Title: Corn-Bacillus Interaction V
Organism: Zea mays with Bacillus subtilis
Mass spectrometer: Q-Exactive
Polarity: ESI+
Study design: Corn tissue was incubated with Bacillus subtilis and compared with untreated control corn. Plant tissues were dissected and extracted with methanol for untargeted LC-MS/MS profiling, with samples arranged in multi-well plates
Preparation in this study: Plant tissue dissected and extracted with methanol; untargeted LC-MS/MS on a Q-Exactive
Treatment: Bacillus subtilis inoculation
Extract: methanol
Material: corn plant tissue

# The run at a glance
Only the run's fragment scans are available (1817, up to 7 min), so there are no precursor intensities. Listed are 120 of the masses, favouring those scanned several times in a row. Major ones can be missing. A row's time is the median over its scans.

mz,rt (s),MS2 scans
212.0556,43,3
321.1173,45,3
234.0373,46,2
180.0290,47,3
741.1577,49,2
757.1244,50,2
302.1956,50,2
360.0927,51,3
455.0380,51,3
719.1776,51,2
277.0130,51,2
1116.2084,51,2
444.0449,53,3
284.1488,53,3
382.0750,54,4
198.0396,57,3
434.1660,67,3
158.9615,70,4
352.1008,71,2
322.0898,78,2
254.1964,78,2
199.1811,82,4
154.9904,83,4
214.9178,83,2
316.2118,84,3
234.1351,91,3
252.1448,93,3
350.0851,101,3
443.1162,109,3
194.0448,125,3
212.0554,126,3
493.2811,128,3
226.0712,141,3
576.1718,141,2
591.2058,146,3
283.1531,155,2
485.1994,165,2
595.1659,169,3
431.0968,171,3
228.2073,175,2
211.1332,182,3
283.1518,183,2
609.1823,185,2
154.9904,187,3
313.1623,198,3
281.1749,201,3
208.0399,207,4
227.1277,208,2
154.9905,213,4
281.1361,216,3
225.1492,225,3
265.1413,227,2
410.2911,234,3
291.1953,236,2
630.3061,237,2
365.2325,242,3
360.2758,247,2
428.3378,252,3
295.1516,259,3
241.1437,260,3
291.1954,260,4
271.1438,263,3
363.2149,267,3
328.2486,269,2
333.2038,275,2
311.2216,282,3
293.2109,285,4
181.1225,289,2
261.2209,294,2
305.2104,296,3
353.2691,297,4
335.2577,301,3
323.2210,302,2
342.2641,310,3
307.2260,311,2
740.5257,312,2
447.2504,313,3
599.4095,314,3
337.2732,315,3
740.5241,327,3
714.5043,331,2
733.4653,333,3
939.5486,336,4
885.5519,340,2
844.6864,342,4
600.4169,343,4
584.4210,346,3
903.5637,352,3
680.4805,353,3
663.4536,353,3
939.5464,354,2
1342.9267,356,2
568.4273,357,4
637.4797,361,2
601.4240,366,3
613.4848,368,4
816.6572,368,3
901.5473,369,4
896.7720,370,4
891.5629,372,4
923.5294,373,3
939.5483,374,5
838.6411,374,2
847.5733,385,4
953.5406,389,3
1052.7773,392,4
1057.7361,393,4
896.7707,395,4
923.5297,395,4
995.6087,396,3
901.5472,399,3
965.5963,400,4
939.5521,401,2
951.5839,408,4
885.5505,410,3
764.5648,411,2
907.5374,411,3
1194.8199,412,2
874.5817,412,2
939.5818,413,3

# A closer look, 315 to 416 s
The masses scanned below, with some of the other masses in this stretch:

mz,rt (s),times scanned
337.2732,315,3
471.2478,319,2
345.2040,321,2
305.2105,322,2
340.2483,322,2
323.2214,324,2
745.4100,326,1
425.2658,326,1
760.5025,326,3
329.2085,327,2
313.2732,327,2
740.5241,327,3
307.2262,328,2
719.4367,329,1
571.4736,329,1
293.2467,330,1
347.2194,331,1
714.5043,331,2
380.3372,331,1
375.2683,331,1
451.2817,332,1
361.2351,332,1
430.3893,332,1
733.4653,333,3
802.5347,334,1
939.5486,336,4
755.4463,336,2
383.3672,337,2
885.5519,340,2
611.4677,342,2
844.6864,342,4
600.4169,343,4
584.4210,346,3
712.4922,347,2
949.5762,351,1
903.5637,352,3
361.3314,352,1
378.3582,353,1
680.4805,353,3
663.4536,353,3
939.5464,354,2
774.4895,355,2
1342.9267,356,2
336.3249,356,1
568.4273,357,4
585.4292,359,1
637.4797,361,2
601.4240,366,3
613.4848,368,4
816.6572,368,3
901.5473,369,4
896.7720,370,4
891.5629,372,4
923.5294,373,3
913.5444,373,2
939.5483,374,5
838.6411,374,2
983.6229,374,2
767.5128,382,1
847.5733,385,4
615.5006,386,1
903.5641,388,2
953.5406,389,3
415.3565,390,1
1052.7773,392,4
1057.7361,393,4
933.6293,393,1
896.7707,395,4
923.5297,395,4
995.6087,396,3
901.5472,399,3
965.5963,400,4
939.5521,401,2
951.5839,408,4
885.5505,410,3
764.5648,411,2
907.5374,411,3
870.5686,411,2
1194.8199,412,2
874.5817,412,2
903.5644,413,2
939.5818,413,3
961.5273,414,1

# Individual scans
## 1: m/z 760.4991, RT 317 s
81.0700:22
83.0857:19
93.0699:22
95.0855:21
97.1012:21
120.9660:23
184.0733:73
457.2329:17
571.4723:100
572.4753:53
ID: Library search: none. No formula scored well. Small ions: 97.1012 C7H13+, 95.0855 C7H11+, 93.0699 C7H9+, 83.0857 C6H11+, 81.0700 C6H9+.

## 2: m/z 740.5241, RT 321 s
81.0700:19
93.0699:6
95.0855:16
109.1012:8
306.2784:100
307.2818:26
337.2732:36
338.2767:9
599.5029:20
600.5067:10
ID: C41H75NO8P+; most likely C41H74NO8P as [M+H]+. No structure assigned. Likely class: Glycerophospholipids.
Fragment ions: m/z 599.5029 C39H67O4+ loss of C2H8NO4P; m/z 337.2732 C21H37O3+; m/z 306.2784 C20H36NO+; m/z 109.1012 C8H13+; m/z 95.0855 C7H11+; m/z 93.0699 C7H9+; m/z 81.0700 C6H9+

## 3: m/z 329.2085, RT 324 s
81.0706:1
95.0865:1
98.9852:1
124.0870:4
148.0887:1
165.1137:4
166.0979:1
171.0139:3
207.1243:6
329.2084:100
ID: Ion formula C19H30NaO3+; adduct and structure open. This ion alone may not settle the call.

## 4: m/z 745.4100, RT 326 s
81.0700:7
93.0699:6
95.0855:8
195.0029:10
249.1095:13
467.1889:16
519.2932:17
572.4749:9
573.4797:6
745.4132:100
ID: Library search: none. No formula scored well. Small ions: 95.0855 C7H11+, 93.0699 C7H9+, 81.0700 C6H9+.

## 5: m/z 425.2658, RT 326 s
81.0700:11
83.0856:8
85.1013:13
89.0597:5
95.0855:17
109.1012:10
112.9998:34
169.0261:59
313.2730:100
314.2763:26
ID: [M+H]+ of C20H41O7P; a weak lead is CCCCCCCCCCCCCCCC(=O)OCC(O)COP(=O)(O)OC or something close to it.
Fragment ions: m/z 313.2730 C19H37O3+ loss of CH5O4P; m/z 169.0261 C4H10O5P+; m/z 112.9998 CH6O4P+; m/z 109.1012 C8H13+; m/z 95.0855 C7H11+; m/z 89.0597 C4H9O2+; m/z 85.1013 C6H13+; m/z 83.0856 C6H11+; m/z 81.0700 C6H9+

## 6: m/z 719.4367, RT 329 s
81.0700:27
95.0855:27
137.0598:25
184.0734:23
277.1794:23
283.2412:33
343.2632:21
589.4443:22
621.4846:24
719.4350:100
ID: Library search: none. Ranked ion formulas (unconfirmed): C40H63O11+, score 0.55. The first would be C40H62O11 as [M+H]+. Under C40H63O11+: fragment formulas: 589.4443 C36H61O6+, 343.2632 C23H35O2+, 283.2412 C21H31+, 277.1794 C17H25O3+, 137.0598 C8H9O2+, 95.0855 C7H11+, 81.0700 C6H9+.

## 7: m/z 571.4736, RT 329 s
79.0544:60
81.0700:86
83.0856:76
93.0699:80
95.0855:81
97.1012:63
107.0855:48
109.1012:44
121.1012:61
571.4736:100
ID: Ion formula probably C37H63O4+.
Fragment ions: m/z 571.4736 C37H63O4+ precursor; m/z 121.1012 C9H13+; m/z 109.1012 C8H13+; m/z 107.0855 C8H11+; m/z 97.1012 C7H13+; m/z 95.0855 C7H11+; m/z 93.0699 C7H9+; m/z 83.0856 C6H11+; m/z 81.0700 C6H9+; m/z 79.0544 C6H7+

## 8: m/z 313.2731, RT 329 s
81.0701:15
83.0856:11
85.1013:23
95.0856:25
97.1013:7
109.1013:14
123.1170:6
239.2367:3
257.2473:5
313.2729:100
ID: Likely the lipid MG 16:0 (C19H38O4, [M+H-H2O]+).
Fragment ions: m/z 313.2729 C19H37O3+ precursor; m/z 257.2473 C16H33O2+ loss of C3H4O; m/z 239.2367 C16H31O+ loss of C3H6O2; m/z 123.1170 C9H15+ loss of C10H22O3; m/z 109.1013 C8H13+; m/z 97.1013 C7H13+; m/z 95.0856 C7H11+; m/z 85.1013 C6H13+; m/z 83.0856 C6H11+; m/z 81.0701 C6H9+

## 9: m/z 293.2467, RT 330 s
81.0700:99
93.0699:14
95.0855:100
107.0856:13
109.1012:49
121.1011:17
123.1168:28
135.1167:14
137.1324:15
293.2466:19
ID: A weak lead: FA 18:3 methyl ester, C19H32O2, [M+H]+.
Fragment ions: m/z 293.2466 C19H33O2+ precursor; m/z 137.1324 C10H17+ loss of C9H16O2; m/z 135.1167 C10H15+ loss of C9H18O2; m/z 123.1168 C9H15+ loss of C10H18O2; m/z 121.1011 C9H13+ loss of C10H20O2; m/z 109.1012 C8H13+ loss of C11H20O2; m/z 107.0856 C8H11+ loss of C11H22O2; m/z 95.0855 C7H11+ loss of C12H22O2; m/z 93.0699 C7H9+; m/z 81.0700 C6H9+

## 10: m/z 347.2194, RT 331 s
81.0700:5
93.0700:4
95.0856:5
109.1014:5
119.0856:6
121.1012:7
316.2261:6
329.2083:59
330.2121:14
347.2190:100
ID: C19H32NaO4+; most likely C19H32O4 as [M+Na]+. No structure assigned.
Fragment ions: m/z 347.2190 C19H32NaO4+ precursor; m/z 329.2083 C19H30NaO3+ loss of H2O; m/z 121.1012 C9H13+; m/z 119.0856 C9H11+; m/z 109.1014 C8H13+; m/z 95.0856 C7H11+; m/z 93.0700 C7H9+; m/z 81.0700 C6H9+

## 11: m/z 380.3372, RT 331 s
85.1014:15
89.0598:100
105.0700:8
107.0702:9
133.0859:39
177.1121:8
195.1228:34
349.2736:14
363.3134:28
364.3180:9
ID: [M+NH4]+ of C20H42O5; probably 3,6,9,12-Tetraoxatetracosan-1-ol, CCCCCCCCCCCCOCCOCCOCCOCCO or a near isomer. Likely class: Organooxygen compounds.
Fragment ions: m/z 195.1228 C8H19O5+ loss of C12H27N; m/z 107.0702 C4H11O3+; m/z 105.0700 C8H9+; m/z 85.1014 C6H13+

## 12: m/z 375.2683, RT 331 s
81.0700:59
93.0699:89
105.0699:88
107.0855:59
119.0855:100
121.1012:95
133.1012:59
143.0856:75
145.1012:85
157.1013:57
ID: Ion formula probably C27H35O+.
Fragment ions: m/z 157.1013 C12H13+; m/z 145.1012 C11H13+; m/z 143.0856 C11H11+; m/z 133.1012 C10H13+; m/z 121.1012 C9H13+; m/z 119.0855 C9H11+; m/z 107.0855 C8H11+; m/z 105.0699 C8H9+; m/z 93.0699 C7H9+; m/z 81.0700 C6H9+
Ranked candidates: 3-hydroxy-10'-apo-alpha-carotenal, CC(C=CC=O)=CC=CC=C(C)C=CC=C(C)C=CC1C(C)=CC(O)CC1(C)C as [M+H-H2O]+, p=0.13; CC(C=CC=O)=CC=CC=C(C)C=CC=C(C)C=CC1C(C)=CC=CC1(C)C as [M+H]+ (in silico), p=0.09; other, p=0.78

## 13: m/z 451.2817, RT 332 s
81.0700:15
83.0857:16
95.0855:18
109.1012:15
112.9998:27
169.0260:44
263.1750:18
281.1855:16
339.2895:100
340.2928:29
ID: [M+H]+ of C22H43O7P; a weak lead is CCCCCCCCC=CCCCCCCCC(=O)OCC(O)COP(=O)(O)OC or something close to it.
Fragment ions: m/z 339.2895 C21H39O3+ loss of CH5O4P; m/z 169.0260 C4H10O5P+; m/z 112.9998 CH6O4P+; m/z 109.1012 C8H13+; m/z 95.0855 C7H11+; m/z 83.0857 C6H11+; m/z 81.0700 C6H9+

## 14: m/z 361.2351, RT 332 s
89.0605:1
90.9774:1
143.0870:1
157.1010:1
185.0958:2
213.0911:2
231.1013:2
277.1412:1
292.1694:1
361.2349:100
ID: C20H34NaO4+; most likely C20H34O4 as [M+Na]+. No structure assigned.

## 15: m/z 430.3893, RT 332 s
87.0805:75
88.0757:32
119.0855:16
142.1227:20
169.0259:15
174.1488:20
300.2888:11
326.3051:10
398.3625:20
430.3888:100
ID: Ion formula probably C25H52NO4+.
Fragment ions: m/z 430.3888 C25H52NO4+ precursor; m/z 398.3625 C24H48NO3+ loss of CH4O; m/z 326.3051 C20H40NO2+ loss of C5H12O2; m/z 300.2888 C18H38NO2+ loss of C7H14O2; m/z 174.1488 C9H20NO2+; m/z 142.1227 C8H16NO+; m/z 119.0855 C9H11+; m/z 88.0757 C4H10NO+; m/z 87.0805 C5H11O+

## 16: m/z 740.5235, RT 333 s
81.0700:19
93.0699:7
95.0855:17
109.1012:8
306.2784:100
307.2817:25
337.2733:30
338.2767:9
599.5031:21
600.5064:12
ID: C41H75NO8P+; most likely C41H74NO8P as [M+H]+. No structure assigned.
Fragment ions: m/z 599.5031 C39H67O4+ loss of C2H8NO4P; m/z 337.2733 C21H37O3+; m/z 306.2784 C20H36NO+; m/z 109.1012 C8H13+; m/z 95.0855 C7H11+; m/z 93.0699 C7H9+; m/z 81.0700 C6H9+

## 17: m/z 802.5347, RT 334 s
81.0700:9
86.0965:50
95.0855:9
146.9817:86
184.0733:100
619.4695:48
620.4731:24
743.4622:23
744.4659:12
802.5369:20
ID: Ion formula C44H78NNaO8P+; adduct and structure open.
Fragment ions: m/z 802.5369 C44H78NNaO8P+ precursor; m/z 743.4622 C41H69NaO8P+ loss of C3H9N; m/z 146.9817 C2H5NaO4P+; m/z 95.0855 C7H11+; m/z 86.0965 C5H12N+; m/z 81.0700 C6H9+

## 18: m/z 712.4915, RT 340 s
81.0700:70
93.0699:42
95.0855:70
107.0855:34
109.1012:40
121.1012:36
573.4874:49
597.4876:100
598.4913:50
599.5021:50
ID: Ion formula C39H71NO8P+; adduct and structure open. Likely class: Glycerophospholipids.
Fragment ions: m/z 573.4874 C37H65O4+ loss of C2H6NO4P; m/z 121.1012 C9H13+; m/z 109.1012 C8H13+; m/z 107.0855 C8H11+; m/z 95.0855 C7H11+; m/z 93.0699 C7H9+; m/z 81.0700 C6H9+

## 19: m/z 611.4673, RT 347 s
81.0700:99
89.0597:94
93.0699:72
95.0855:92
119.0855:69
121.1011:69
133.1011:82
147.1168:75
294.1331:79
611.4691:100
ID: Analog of DG 36:6; mass difference -2.0157, -H2. Formula C39H62O5, [M+H]+. The link is tentative.
Fragment ions: m/z 611.4691 C39H63O5+ precursor; m/z 147.1168 C11H15+; m/z 133.1011 C10H13+; m/z 121.1011 C9H13+; m/z 119.0855 C9H11+; m/z 95.0855 C7H11+; m/z 93.0699 C7H9+; m/z 81.0700 C6H9+

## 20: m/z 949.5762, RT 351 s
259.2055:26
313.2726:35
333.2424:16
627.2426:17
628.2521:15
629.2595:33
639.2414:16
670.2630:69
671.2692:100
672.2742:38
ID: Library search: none. No formula scored well.

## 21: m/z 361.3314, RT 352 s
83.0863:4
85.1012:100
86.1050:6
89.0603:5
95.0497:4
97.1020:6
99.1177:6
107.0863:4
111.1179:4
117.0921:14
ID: C21H45O4+; most likely C21H44O4 as [M+H]+. No structure assigned.
Fragment ions: m/z 107.0863 C8H11+; m/z 99.1177 C7H15+; m/z 97.1020 C7H13+; m/z 85.1012 C6H13+; m/z 83.0863 C6H11+
Ranked candidates for C21H44O4 [M+H]+: 2-[2-(2-pentadecoxyethoxy)ethoxy]ethanol, CCCCCCCCCCCCCCCOCCOCCOCCO, p=0.16; 1-[1-(1-dodecoxypropan-2-yloxy)propan-2-yloxy]propan-2-ol, CCCCCCCCCCCCOCC(C)OCC(C)OCC(C)O, p=0.03; other, p=0.81

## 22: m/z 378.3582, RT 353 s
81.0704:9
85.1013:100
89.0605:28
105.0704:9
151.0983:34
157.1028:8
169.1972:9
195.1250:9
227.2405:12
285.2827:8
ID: Appears at about the same time as scan 21, and together they fit one molecule, C21H44O4, as [M+H]+ there and [M+NH4]+ here. That would make the ion C21H48NO4+.
Fragment ions: m/z 105.0704 C8H9+; m/z 85.1013 C6H13+; m/z 81.0704 C6H9+

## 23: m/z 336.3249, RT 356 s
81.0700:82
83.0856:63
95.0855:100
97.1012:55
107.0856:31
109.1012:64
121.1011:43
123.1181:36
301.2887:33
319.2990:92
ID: Ion formula C22H42NO+; adduct and structure open.
Fragment ions: m/z 319.2990 C22H39O+ loss of NH3; m/z 301.2887 C22H37+ loss of H2O + NH3; m/z 121.1011 C9H13+; m/z 109.1012 C8H13+; m/z 107.0856 C8H11+; m/z 97.1012 C7H13+; m/z 95.0855 C7H11+; m/z 83.0856 C6H11+; m/z 81.0700 C6H9+

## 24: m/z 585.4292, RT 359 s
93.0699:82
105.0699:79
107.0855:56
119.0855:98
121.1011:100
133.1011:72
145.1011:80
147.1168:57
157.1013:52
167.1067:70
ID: Formula C40H56O3, ion [M+H]+. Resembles Antheraxanthin (CC(C=CC=C(C)C=CC1=C(C)CC(O)CC1(C)C)=CC=CC=C(C)C=CC=C(C)C=CC12OC1(C)CC(O)CC2(C)C) but not peak for peak; possibly an isomer.
Fragment ions: m/z 157.1013 C12H13+; m/z 147.1168 C11H15+; m/z 145.1011 C11H13+; m/z 133.1011 C10H13+; m/z 121.1011 C9H13+; m/z 119.0855 C9H11+; m/z 107.0855 C8H11+; m/z 105.0699 C8H9+; m/z 93.0699 C7H9+

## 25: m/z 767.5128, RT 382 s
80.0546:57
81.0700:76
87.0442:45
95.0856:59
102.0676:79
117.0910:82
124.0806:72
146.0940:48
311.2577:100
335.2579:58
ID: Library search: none. No formula scored well. Small ions: 117.0910 C6H13O2+, 95.0856 C7H11+, 87.0442 C4H7O2+, 81.0700 C6H9+.

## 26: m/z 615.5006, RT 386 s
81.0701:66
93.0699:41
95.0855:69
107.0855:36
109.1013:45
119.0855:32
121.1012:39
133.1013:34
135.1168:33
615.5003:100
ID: Ion formula probably C39H67O5+.
Fragment ions: m/z 615.5003 C39H67O5+ precursor; m/z 135.1168 C10H15+; m/z 133.1013 C10H13+; m/z 121.1012 C9H13+; m/z 119.0855 C9H11+; m/z 109.1013 C8H13+; m/z 107.0855 C8H11+; m/z 95.0855 C7H11+; m/z 93.0699 C7H9+; m/z 81.0701 C6H9+

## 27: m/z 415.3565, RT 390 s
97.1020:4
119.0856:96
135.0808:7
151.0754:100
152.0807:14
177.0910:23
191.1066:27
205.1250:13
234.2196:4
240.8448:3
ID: Ion formula C28H47O2+; adduct and structure open.
Fragment ions: m/z 191.1066 C12H15O2+; m/z 177.0910 C11H13O2+; m/z 151.0754 C9H11O2+; m/z 135.0808 C9H11O+; m/z 119.0856 C9H11+; m/z 97.1020 C7H13+
Ranked candidates for C28H46O2 [M+H]+: CC(C)=CCCC(C)CCCC(C)CCCC1(C)CCc2cc(O)c(C)c(C)c2O1, p=0.16; CC(=CCCC(C)CCCC1(C)CCc2c(C)c(O)cc(C)c2O1)CCCC(C)C, p=0.08; CC(=CCC1=CC(=O)C(C)=C(C)C1=O)CCCC(C)CCCC(C)CCCC(C)C, p=0.07; other, p=0.69

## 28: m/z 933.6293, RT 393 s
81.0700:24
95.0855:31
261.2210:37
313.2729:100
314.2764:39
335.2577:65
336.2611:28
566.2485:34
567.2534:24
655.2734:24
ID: Ion formula probably C53H89O13+.
Fragment ions: m/z 335.2577 C21H35O3+; m/z 313.2729 C19H37O3+; m/z 261.2210 C18H29O+; m/z 95.0855 C7H11+; m/z 81.0700 C6H9+

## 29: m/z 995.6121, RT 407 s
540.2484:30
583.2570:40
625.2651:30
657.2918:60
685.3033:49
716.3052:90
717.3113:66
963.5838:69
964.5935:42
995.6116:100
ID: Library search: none. No formula scored well. Mass differences fit CH4O to 963.5838.

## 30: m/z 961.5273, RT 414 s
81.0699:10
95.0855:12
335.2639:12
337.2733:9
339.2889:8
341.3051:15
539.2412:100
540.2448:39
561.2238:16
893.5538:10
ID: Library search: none. No formula scored well. Small ions: 95.0855 C7H11+, 81.0699 C6H9+.

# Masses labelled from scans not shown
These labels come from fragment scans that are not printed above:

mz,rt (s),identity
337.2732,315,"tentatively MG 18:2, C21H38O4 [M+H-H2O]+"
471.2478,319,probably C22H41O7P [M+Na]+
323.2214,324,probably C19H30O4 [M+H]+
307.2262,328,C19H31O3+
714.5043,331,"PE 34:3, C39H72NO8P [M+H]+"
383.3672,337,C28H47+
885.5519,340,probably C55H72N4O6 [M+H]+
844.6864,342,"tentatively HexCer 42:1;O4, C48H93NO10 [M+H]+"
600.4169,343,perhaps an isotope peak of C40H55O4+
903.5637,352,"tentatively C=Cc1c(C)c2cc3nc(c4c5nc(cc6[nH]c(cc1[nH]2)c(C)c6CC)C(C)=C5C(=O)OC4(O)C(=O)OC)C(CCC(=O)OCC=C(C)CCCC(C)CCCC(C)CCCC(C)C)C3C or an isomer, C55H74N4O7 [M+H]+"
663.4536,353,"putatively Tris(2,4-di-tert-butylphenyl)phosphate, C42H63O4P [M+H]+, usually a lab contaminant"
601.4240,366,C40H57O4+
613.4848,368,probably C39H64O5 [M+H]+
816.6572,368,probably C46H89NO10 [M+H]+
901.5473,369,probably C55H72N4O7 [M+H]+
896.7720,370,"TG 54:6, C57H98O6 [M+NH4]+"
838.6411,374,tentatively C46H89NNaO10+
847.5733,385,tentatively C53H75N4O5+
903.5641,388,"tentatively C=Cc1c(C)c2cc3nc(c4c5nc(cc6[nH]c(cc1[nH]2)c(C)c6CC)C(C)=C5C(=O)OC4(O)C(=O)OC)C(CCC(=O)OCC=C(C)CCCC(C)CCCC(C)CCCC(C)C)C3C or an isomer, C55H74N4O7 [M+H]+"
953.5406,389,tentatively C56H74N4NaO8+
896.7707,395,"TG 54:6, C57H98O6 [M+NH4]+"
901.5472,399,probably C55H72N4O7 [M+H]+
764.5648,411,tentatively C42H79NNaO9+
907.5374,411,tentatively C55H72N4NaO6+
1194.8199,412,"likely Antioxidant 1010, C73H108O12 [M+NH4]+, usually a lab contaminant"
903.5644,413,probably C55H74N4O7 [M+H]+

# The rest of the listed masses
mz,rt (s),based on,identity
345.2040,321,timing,probably [M+Na]+ of the molecule that gives 323.2214 (C19H30O4)
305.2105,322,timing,probably [M+H-H2O]+ of the molecule that gives 323.2214 (C19H30O4)
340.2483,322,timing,probably [M+NH4]+ of the molecule that gives 323.2214 (C19H30O4)
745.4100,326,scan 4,unlabelled
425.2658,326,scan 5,"tentatively CCCCCCCCCCCCCCCC(=O)OCC(O)COP(=O)(O)OC or an isomer, C20H41O7P [M+H]+"
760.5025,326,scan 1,unlabelled
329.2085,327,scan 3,probably C19H30NaO3+
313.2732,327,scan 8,"likely MG 16:0, C19H38O4 [M+H-H2O]+"
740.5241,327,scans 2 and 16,probably C41H74NO8P [M+H]+
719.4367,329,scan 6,unlabelled
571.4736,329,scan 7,tentatively C37H63O4+
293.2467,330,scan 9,"tentatively FA 18:3 methyl ester, C19H32O2 [M+H]+"
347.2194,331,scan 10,probably C19H32O4 [M+Na]+
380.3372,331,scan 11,"likely 3,6,9,12-Tetraoxatetracosan-1-ol or an isomer, C20H42O5 [M+NH4]+, usually a lab contaminant"
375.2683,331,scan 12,tentatively C27H35O+
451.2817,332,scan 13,"tentatively CCCCCCCCC=CCCCCCCCC(=O)OCC(O)COP(=O)(O)OC or an isomer, C22H43O7P [M+H]+"
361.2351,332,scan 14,probably C20H34O4 [M+Na]+
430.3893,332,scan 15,tentatively C25H52NO4+
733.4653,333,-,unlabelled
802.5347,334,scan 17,C44H78NNaO8P+
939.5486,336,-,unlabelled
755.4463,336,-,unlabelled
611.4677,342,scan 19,probably C39H62O5 [M+H]+
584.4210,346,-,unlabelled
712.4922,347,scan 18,C39H71NO8P+
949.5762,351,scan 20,unlabelled
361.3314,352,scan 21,probably C21H44O4 [M+H]+
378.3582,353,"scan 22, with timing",probably [M+NH4]+ of the molecule that gives 361.3314 (C21H44O4)
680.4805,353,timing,"probably [M+NH4]+ of the molecule that gives 663.4536 (putatively Tris(2,4-di-tert-butylphenyl)phosphate), usually a lab contaminant"
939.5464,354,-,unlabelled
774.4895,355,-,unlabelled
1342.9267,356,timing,"probably [2M+NH4]+ of the molecule that gives 663.4536 (putatively Tris(2,4-di-tert-butylphenyl)phosphate), usually a lab contaminant"
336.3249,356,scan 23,C22H42NO+
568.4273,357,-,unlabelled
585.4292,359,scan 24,"tentatively Antheraxanthin or an isomer, C40H56O3 [M+H]+"
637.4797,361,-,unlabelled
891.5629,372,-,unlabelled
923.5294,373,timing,probably [M+Na]+ of the molecule that gives 901.5473 (C55H72N4O7)
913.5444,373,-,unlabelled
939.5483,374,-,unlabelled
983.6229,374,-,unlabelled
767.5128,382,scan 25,unlabelled
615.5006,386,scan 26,tentatively C39H67O5+
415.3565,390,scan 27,C28H47O2+
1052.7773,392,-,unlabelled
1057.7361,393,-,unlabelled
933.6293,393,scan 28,tentatively C53H89O13+
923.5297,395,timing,probably [M+Na]+ of the molecule that gives 901.5472 (C55H72N4O7)
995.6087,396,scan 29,unlabelled
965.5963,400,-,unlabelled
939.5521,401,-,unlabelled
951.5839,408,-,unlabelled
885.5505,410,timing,probably [M+H-H2O]+ of the molecule that gives 903.5644 (C55H74N4O7)
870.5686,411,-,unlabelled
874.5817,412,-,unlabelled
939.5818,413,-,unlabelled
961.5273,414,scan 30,unlabelled

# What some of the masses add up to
- At 324 s, 4 masses probably come from one molecule, C19H30O4: 323.2214 [M+H]+, 345.2040 [M+Na]+, 340.2483 [M+NH4]+ and 305.2105 [M+H-H2O]+.
- At 352 s, 2 masses probably come from one molecule, C21H44O4: 361.3314 [M+H]+ and 378.3582 [M+NH4]+.
- At 353 s, 3 masses probably come from one molecule, putatively Tris(2,4-di-tert-butylphenyl)phosphate (C42H63O4P), usually a lab contaminant: 663.4536 [M+H]+, 680.4805 [M+NH4]+ and 1342.9267 [2M+NH4]+.
- At 369 s, 2 masses probably come from one molecule, C55H72N4O7: 901.5473 [M+H]+ and 923.5294 [M+Na]+.
- At 399 s, 2 masses probably come from one molecule, C55H72N4O7: 901.5472 [M+H]+ and 923.5297 [M+Na]+.
- At 413 s, 2 masses probably come from one molecule, C55H74N4O7: 903.5644 [M+H]+ and 885.5505 [M+H-H2O]+.